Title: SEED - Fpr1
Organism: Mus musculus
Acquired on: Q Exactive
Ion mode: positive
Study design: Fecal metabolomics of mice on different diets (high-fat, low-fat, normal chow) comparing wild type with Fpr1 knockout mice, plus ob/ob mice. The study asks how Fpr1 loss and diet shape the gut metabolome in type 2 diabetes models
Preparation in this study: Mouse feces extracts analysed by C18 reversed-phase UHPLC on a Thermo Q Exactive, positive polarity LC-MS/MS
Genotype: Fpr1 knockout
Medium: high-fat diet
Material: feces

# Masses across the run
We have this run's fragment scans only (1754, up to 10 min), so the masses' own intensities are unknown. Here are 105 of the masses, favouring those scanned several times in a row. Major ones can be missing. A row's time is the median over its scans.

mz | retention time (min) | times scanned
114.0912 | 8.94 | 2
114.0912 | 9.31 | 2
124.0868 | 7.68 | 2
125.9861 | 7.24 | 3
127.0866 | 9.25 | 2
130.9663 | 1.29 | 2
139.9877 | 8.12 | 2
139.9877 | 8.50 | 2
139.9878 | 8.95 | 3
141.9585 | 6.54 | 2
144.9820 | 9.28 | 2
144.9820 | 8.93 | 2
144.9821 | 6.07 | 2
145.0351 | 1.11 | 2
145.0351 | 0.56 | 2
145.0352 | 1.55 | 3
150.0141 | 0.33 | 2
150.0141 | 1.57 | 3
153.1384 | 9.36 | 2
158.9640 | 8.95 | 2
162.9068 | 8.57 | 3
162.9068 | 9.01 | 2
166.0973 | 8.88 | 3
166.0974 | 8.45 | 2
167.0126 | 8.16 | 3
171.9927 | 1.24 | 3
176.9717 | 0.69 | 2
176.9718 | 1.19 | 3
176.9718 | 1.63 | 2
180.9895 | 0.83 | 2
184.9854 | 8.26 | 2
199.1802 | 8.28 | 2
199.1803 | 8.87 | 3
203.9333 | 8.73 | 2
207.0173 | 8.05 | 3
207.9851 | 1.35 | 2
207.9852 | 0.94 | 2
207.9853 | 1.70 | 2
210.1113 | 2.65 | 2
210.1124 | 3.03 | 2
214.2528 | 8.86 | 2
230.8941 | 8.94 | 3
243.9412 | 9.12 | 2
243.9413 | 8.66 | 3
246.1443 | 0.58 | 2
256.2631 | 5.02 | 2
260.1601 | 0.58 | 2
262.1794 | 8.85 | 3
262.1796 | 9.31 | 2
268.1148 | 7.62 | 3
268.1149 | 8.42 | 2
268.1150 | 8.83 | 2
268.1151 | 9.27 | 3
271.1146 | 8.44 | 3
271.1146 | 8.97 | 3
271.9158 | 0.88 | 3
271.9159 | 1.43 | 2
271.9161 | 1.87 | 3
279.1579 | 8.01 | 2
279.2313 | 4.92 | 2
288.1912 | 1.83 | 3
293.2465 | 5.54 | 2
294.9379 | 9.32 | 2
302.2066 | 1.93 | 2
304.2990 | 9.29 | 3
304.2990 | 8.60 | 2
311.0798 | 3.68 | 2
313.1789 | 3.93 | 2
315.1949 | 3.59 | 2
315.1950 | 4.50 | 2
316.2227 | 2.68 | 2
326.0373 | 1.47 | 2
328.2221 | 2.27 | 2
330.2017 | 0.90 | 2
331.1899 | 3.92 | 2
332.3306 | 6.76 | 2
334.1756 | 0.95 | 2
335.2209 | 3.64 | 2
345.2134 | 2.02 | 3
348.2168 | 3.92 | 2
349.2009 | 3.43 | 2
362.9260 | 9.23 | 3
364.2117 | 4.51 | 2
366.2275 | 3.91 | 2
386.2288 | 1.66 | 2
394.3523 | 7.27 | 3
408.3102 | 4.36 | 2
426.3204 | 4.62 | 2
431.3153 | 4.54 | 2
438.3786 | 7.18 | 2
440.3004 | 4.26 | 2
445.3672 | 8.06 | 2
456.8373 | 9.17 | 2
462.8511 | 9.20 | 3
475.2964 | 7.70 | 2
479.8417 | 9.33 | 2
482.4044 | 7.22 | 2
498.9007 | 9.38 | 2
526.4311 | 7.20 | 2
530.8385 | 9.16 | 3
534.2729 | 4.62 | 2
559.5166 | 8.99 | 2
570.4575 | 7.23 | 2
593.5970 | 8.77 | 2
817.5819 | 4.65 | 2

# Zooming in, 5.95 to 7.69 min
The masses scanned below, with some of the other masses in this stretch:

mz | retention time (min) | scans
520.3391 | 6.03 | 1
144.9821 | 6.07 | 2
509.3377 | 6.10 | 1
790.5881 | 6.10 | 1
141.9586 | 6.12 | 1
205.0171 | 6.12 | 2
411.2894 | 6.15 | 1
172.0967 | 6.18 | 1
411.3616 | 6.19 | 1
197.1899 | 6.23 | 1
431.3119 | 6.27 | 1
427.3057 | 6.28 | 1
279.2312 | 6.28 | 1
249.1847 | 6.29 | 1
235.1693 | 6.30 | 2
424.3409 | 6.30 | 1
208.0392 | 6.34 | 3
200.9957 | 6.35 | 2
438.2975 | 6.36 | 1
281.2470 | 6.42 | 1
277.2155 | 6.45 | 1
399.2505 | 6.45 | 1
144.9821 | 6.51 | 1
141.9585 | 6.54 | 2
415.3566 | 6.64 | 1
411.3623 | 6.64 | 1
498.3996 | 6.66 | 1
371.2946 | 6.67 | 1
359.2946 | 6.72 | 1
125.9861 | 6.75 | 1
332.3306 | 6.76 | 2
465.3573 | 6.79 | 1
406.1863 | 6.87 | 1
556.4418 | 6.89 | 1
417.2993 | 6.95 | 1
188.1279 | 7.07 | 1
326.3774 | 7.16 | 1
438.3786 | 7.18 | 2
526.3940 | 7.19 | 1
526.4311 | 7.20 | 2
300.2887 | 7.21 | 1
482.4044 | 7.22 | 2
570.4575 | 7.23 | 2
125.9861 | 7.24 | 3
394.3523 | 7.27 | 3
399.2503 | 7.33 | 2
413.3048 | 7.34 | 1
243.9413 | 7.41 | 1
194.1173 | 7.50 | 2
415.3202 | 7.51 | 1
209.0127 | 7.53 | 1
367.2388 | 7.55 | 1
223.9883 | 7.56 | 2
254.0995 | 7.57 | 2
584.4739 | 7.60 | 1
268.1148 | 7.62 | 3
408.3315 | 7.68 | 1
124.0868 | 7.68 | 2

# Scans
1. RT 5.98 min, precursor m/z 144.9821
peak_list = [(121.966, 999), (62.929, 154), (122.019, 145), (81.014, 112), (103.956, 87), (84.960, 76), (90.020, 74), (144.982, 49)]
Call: Likely inorganic or metal-containing ion.

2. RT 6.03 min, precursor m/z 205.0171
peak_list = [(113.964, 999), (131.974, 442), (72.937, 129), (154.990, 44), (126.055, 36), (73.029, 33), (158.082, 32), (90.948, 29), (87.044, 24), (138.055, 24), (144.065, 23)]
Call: Likely inorganic or metal-containing ion.

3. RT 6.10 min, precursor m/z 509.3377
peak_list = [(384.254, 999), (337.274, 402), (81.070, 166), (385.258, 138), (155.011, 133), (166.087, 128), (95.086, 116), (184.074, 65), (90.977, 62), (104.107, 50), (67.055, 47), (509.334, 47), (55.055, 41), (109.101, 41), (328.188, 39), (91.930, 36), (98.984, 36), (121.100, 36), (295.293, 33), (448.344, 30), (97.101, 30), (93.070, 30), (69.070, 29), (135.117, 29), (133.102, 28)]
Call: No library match. No formula scored well. Low-mass fragments fit 166.087 C9H12NO2+, 95.086 C7H11+, 81.070 C6H9+.

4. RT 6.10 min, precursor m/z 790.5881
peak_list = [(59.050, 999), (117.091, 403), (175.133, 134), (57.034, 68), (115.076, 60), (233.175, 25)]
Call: Likely CC(O)COC(C)COC(C)COC(C)COC(C)COC(C)COC(C)COC(C)COC(C)COC(C)COC(C)COC(C)COC(C)CO (C39H80O14, [M+NH4]+).
Candidates for C39H80O14 [M+NH4]+, with the chance of each: 0.77 CC(O)COC(C)COC(C)COC(C)COC(C)COC(C)COC(C)COC(C)COC(C)COC(C)COC(C)COC(C)COC(C)CO; 0.23 something else

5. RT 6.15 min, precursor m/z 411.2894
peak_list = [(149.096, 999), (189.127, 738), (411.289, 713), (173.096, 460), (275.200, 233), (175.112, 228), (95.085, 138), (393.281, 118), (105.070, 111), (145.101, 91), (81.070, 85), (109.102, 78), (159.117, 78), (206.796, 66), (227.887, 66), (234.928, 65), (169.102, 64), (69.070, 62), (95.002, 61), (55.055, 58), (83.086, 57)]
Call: Composition C27H39O3+; not identified further.

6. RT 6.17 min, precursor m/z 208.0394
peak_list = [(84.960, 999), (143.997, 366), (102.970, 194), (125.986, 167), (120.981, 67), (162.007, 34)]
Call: Reads as calcium adduct ion (CaC7H10N3O2+).

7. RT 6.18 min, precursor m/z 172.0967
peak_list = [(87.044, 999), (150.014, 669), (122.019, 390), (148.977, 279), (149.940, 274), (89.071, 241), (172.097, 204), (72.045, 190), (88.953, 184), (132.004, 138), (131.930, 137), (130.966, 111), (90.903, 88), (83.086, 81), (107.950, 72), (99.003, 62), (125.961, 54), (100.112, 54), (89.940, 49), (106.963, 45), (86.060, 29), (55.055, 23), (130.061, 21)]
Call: Best ion formula, uncertain: C8H14NO3+. Much of the strong signal is not assigned to this ion.

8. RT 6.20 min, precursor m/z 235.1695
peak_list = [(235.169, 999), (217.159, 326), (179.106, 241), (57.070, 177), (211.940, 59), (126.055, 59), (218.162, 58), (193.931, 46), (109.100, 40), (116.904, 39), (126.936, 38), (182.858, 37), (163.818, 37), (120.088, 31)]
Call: Ion C15H23O2+, likely [M+H]+ of C15H22O2; structure open. This scan alone may not settle the call.
Candidates for C15H22O2 [M+H]+, with the chance of each: 0.43 3,5-Ditert-butyl-4-hydroxybenzaldehyde, CC(C)(C)c1cc(C=O)cc(C(C)(C)C)c1O; 0.09 3,5-Di-tert-butylsalicylaldehyde, CC(C)(C)c1cc(C=O)c(O)c(C(C)(C)C)c1; 0.48 something else

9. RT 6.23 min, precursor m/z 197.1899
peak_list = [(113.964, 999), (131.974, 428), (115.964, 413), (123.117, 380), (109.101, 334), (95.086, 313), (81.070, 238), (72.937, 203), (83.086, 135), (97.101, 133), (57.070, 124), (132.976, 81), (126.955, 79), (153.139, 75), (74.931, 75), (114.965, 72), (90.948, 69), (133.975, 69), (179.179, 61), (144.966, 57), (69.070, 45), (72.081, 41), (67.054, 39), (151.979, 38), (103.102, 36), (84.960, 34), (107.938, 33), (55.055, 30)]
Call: Composition C13H25O+; not identified further. Much of the strong signal is not assigned to this ion.

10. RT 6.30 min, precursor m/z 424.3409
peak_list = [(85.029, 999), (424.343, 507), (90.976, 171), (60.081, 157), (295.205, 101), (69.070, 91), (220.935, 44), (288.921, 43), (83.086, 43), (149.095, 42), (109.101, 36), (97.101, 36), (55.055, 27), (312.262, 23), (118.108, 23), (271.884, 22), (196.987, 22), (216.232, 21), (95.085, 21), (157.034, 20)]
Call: Composition C25H46NO4+; not identified further. Class: Fatty Acyls.

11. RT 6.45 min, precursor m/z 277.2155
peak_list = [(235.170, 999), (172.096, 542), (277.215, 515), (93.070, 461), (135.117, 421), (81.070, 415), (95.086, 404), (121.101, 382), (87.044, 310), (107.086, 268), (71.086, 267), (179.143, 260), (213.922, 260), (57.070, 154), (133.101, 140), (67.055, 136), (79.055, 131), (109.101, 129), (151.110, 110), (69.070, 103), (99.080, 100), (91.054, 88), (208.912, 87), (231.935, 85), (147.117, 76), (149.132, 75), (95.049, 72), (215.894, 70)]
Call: Best ion formula, uncertain: C18H29O2+.

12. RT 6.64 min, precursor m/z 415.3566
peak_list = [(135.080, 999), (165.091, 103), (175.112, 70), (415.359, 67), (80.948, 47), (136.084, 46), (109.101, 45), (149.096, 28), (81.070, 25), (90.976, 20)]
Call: Composition C28H47O2+; not identified further.

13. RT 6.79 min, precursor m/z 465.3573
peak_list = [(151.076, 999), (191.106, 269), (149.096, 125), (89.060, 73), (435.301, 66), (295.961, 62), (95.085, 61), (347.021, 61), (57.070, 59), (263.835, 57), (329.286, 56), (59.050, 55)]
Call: Best ion formula, uncertain: C28H49O5+.

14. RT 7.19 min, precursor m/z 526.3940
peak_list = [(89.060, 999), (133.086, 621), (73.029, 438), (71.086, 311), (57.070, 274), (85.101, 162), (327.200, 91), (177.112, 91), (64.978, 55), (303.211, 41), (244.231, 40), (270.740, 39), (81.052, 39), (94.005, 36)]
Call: Ion C26H56NO9+, likely [M+NH4]+ of C26H52O9; structure open. Class: Carboxylic acids and derivatives.
Candidates for C26H52O9 [M+NH4]+, with the chance of each: 0.09 CCCCCCCCCCCOCCOCCOCCOCCOCCOCCOCCOC=O (in silico); 0.06 CCCCCCCCCCCC(=O)OCCOCCOCCOCCOCCOCCOCCO; 0.85 something else

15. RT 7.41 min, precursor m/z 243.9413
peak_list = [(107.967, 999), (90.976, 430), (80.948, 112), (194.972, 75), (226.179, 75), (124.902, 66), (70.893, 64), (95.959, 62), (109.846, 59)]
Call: Likely inorganic or metal-containing ion.

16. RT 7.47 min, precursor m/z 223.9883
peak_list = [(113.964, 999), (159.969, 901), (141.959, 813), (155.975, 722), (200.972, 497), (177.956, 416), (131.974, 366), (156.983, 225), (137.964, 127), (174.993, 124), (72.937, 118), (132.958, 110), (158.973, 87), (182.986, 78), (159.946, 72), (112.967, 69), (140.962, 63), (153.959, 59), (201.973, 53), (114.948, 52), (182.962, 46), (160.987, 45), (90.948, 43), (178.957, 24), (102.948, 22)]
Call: Likely inorganic or metal-containing ion.

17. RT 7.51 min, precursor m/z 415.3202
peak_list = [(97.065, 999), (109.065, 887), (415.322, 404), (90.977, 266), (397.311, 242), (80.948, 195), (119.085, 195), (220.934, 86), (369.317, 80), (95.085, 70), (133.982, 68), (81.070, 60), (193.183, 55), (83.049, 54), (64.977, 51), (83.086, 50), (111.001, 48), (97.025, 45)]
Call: [M+H]+ of C27H42O3; a weak lead is Delta4-dafachronate, CC(CCCC(C)C1CCC2C3CCC4=CC(=O)CCC4(C)C3CCC12C)C(=O)O or something close to it. Class: Steroids and steroid derivatives.
Candidates for C27H42O3 [M+H]+, with the chance of each: 0.28 Delta4-dafachronate, CC(CCCC(C)C1CCC2C3CCC4=CC(=O)CCC4(C)C3CCC12C)C(=O)O; 0.04 CC(CO)CCCC(C)C1CC(=O)C2C3CCC4=CC(=O)CCC4(C)C3CCC12C; 0.04 CC(CO)CCCC(C)C1C(=O)CC2C3CCC4=CC(=O)CCC4(C)C3CCC21C; 0.03 CC(C)CCCC(C(=O)O)C1CCC2C3CCC4=CC(=O)CCC4(C)C3CCC12C (in silico); 0.61 something else

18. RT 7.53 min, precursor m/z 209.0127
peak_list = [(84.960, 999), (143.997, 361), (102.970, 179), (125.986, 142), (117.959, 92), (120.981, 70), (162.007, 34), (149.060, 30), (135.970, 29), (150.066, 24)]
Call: Likely inorganic or metal-containing ion.

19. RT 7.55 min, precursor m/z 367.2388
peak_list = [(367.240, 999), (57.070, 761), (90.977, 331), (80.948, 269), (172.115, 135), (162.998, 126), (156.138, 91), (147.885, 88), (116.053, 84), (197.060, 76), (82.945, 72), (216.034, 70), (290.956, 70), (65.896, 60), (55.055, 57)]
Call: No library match. No formula scored well. Low-mass fragments fit 57.070 C4H9+, 55.055 C4H7+.

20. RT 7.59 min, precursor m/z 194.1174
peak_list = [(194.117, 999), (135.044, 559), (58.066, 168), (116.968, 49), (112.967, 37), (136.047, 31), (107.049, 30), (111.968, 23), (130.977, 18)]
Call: Tentatively (4-carboxyphenyl)methyl-trimethylazanium, C[N+](C)(C)Cc1ccc(C(=O)O)cc1 (C11H16NO2, [M]+).
Candidates for C11H16NO2 [M]+, with the chance of each: 0.57 (4-carboxyphenyl)methyl-trimethylazanium, C[N+](C)(C)Cc1ccc(C(=O)O)cc1; 0.06 (3-carboxyphenyl)methyl-trimethylazanium, C[N+](C)(C)Cc1cccc(C(=O)O)c1; 0.37 something else

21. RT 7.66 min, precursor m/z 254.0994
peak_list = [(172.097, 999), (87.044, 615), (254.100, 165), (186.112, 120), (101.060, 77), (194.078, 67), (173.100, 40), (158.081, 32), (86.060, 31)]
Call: Tentatively 2-[acetyl(2-acetyloxyethyl)amino]ethyl acetate, CC(=O)OCCN(CCOC(C)=O)C(C)=O (C10H17NO5, [M+Na]+). Class: Carboxylic acids and derivatives.
Candidates for C10H17NO5 [M+Na]+, with the chance of each: 0.65 2-[acetyl(2-acetyloxyethyl)amino]ethyl acetate, CC(=O)OCCN(CCOC(C)=O)C(C)=O; 0.35 something else

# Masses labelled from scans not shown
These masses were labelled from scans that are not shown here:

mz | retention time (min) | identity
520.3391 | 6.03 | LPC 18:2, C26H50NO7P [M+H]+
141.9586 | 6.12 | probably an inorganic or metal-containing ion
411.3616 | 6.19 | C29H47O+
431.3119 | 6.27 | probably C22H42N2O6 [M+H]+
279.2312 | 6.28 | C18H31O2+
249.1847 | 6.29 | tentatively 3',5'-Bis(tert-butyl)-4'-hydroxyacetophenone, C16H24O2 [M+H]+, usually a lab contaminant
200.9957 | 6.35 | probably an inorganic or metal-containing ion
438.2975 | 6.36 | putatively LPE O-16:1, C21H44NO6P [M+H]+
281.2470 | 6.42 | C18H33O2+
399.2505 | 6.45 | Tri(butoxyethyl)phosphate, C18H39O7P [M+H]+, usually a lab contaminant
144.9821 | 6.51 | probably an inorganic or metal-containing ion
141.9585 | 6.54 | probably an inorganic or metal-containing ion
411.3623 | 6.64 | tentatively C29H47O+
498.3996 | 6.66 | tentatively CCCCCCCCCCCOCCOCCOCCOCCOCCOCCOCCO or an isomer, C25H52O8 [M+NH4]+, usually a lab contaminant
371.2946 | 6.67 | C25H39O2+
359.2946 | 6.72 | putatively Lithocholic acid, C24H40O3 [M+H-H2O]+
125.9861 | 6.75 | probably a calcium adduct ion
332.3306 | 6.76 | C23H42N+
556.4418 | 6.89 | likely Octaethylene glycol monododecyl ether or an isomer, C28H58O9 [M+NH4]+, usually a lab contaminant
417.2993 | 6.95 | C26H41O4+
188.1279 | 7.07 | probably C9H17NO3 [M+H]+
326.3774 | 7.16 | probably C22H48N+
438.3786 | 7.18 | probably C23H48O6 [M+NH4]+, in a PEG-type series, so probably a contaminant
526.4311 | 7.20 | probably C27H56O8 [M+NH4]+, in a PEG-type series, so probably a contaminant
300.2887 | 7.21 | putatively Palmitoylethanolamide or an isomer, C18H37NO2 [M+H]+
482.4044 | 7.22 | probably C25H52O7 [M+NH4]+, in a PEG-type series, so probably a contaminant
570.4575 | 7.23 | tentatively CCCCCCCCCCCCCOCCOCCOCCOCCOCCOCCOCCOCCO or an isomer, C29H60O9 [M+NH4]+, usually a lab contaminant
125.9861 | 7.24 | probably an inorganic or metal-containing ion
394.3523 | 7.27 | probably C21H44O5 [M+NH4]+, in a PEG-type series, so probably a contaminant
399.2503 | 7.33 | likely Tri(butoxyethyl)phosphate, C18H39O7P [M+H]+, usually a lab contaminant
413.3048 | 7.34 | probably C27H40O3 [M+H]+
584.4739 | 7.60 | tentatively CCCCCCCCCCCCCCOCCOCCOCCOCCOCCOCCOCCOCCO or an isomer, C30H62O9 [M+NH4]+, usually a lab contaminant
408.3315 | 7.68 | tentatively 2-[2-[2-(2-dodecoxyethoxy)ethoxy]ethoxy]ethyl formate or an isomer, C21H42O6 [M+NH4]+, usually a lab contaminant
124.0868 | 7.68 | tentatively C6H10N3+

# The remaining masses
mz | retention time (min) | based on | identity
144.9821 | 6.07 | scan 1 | probably an inorganic or metal-containing ion
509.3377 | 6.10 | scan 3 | unlabelled
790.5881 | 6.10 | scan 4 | likely CC(O)COC(C)COC(C)COC(C)COC(C)COC(C)COC(C)COC(C)COC(C)COC(C)COC(C)COC(C)COC(C)CO, C39H80O14 [M+NH4]+, usually a lab contaminant
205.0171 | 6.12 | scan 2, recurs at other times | probably an inorganic or metal-containing ion (perhaps background, or a peak's tail)
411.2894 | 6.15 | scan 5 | C27H39O3+
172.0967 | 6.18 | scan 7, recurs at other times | tentatively C8H14NO3+ (the spectrum may be mixed) (perhaps background, or a peak's tail)
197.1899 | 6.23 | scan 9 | probably C13H25O+ (the spectrum may be mixed)
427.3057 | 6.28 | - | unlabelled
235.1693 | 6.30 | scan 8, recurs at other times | probably C15H22O2 [M+H]+ (perhaps background, or a peak's tail)
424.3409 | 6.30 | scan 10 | C25H46NO4+
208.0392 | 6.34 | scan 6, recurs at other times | probably a calcium adduct ion (perhaps background, or a peak's tail)
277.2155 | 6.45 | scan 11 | tentatively C18H29O2+
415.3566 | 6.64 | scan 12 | C28H47O2+
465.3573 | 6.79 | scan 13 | tentatively C28H49O5+
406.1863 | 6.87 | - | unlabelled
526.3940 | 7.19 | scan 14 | probably C26H52O9 [M+NH4]+
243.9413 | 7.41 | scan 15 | probably an inorganic or metal-containing ion
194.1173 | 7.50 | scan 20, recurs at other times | tentatively (4-carboxyphenyl)methyl-trimethylazanium, C11H16NO2 [M]+, usually a lab contaminant (perhaps background, or a peak's tail)
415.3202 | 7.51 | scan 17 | tentatively Delta4-dafachronate or an isomer, C27H42O3 [M+H]+
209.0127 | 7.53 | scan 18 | probably an inorganic or metal-containing ion
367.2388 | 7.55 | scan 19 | unlabelled
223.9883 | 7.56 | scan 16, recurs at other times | probably an inorganic or metal-containing ion (perhaps background, or a peak's tail)
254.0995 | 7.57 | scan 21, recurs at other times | tentatively 2-[acetyl(2-acetyloxyethyl)amino]ethyl acetate, C10H17NO5 [M+Na]+, usually a lab contaminant (perhaps background, or a peak's tail)
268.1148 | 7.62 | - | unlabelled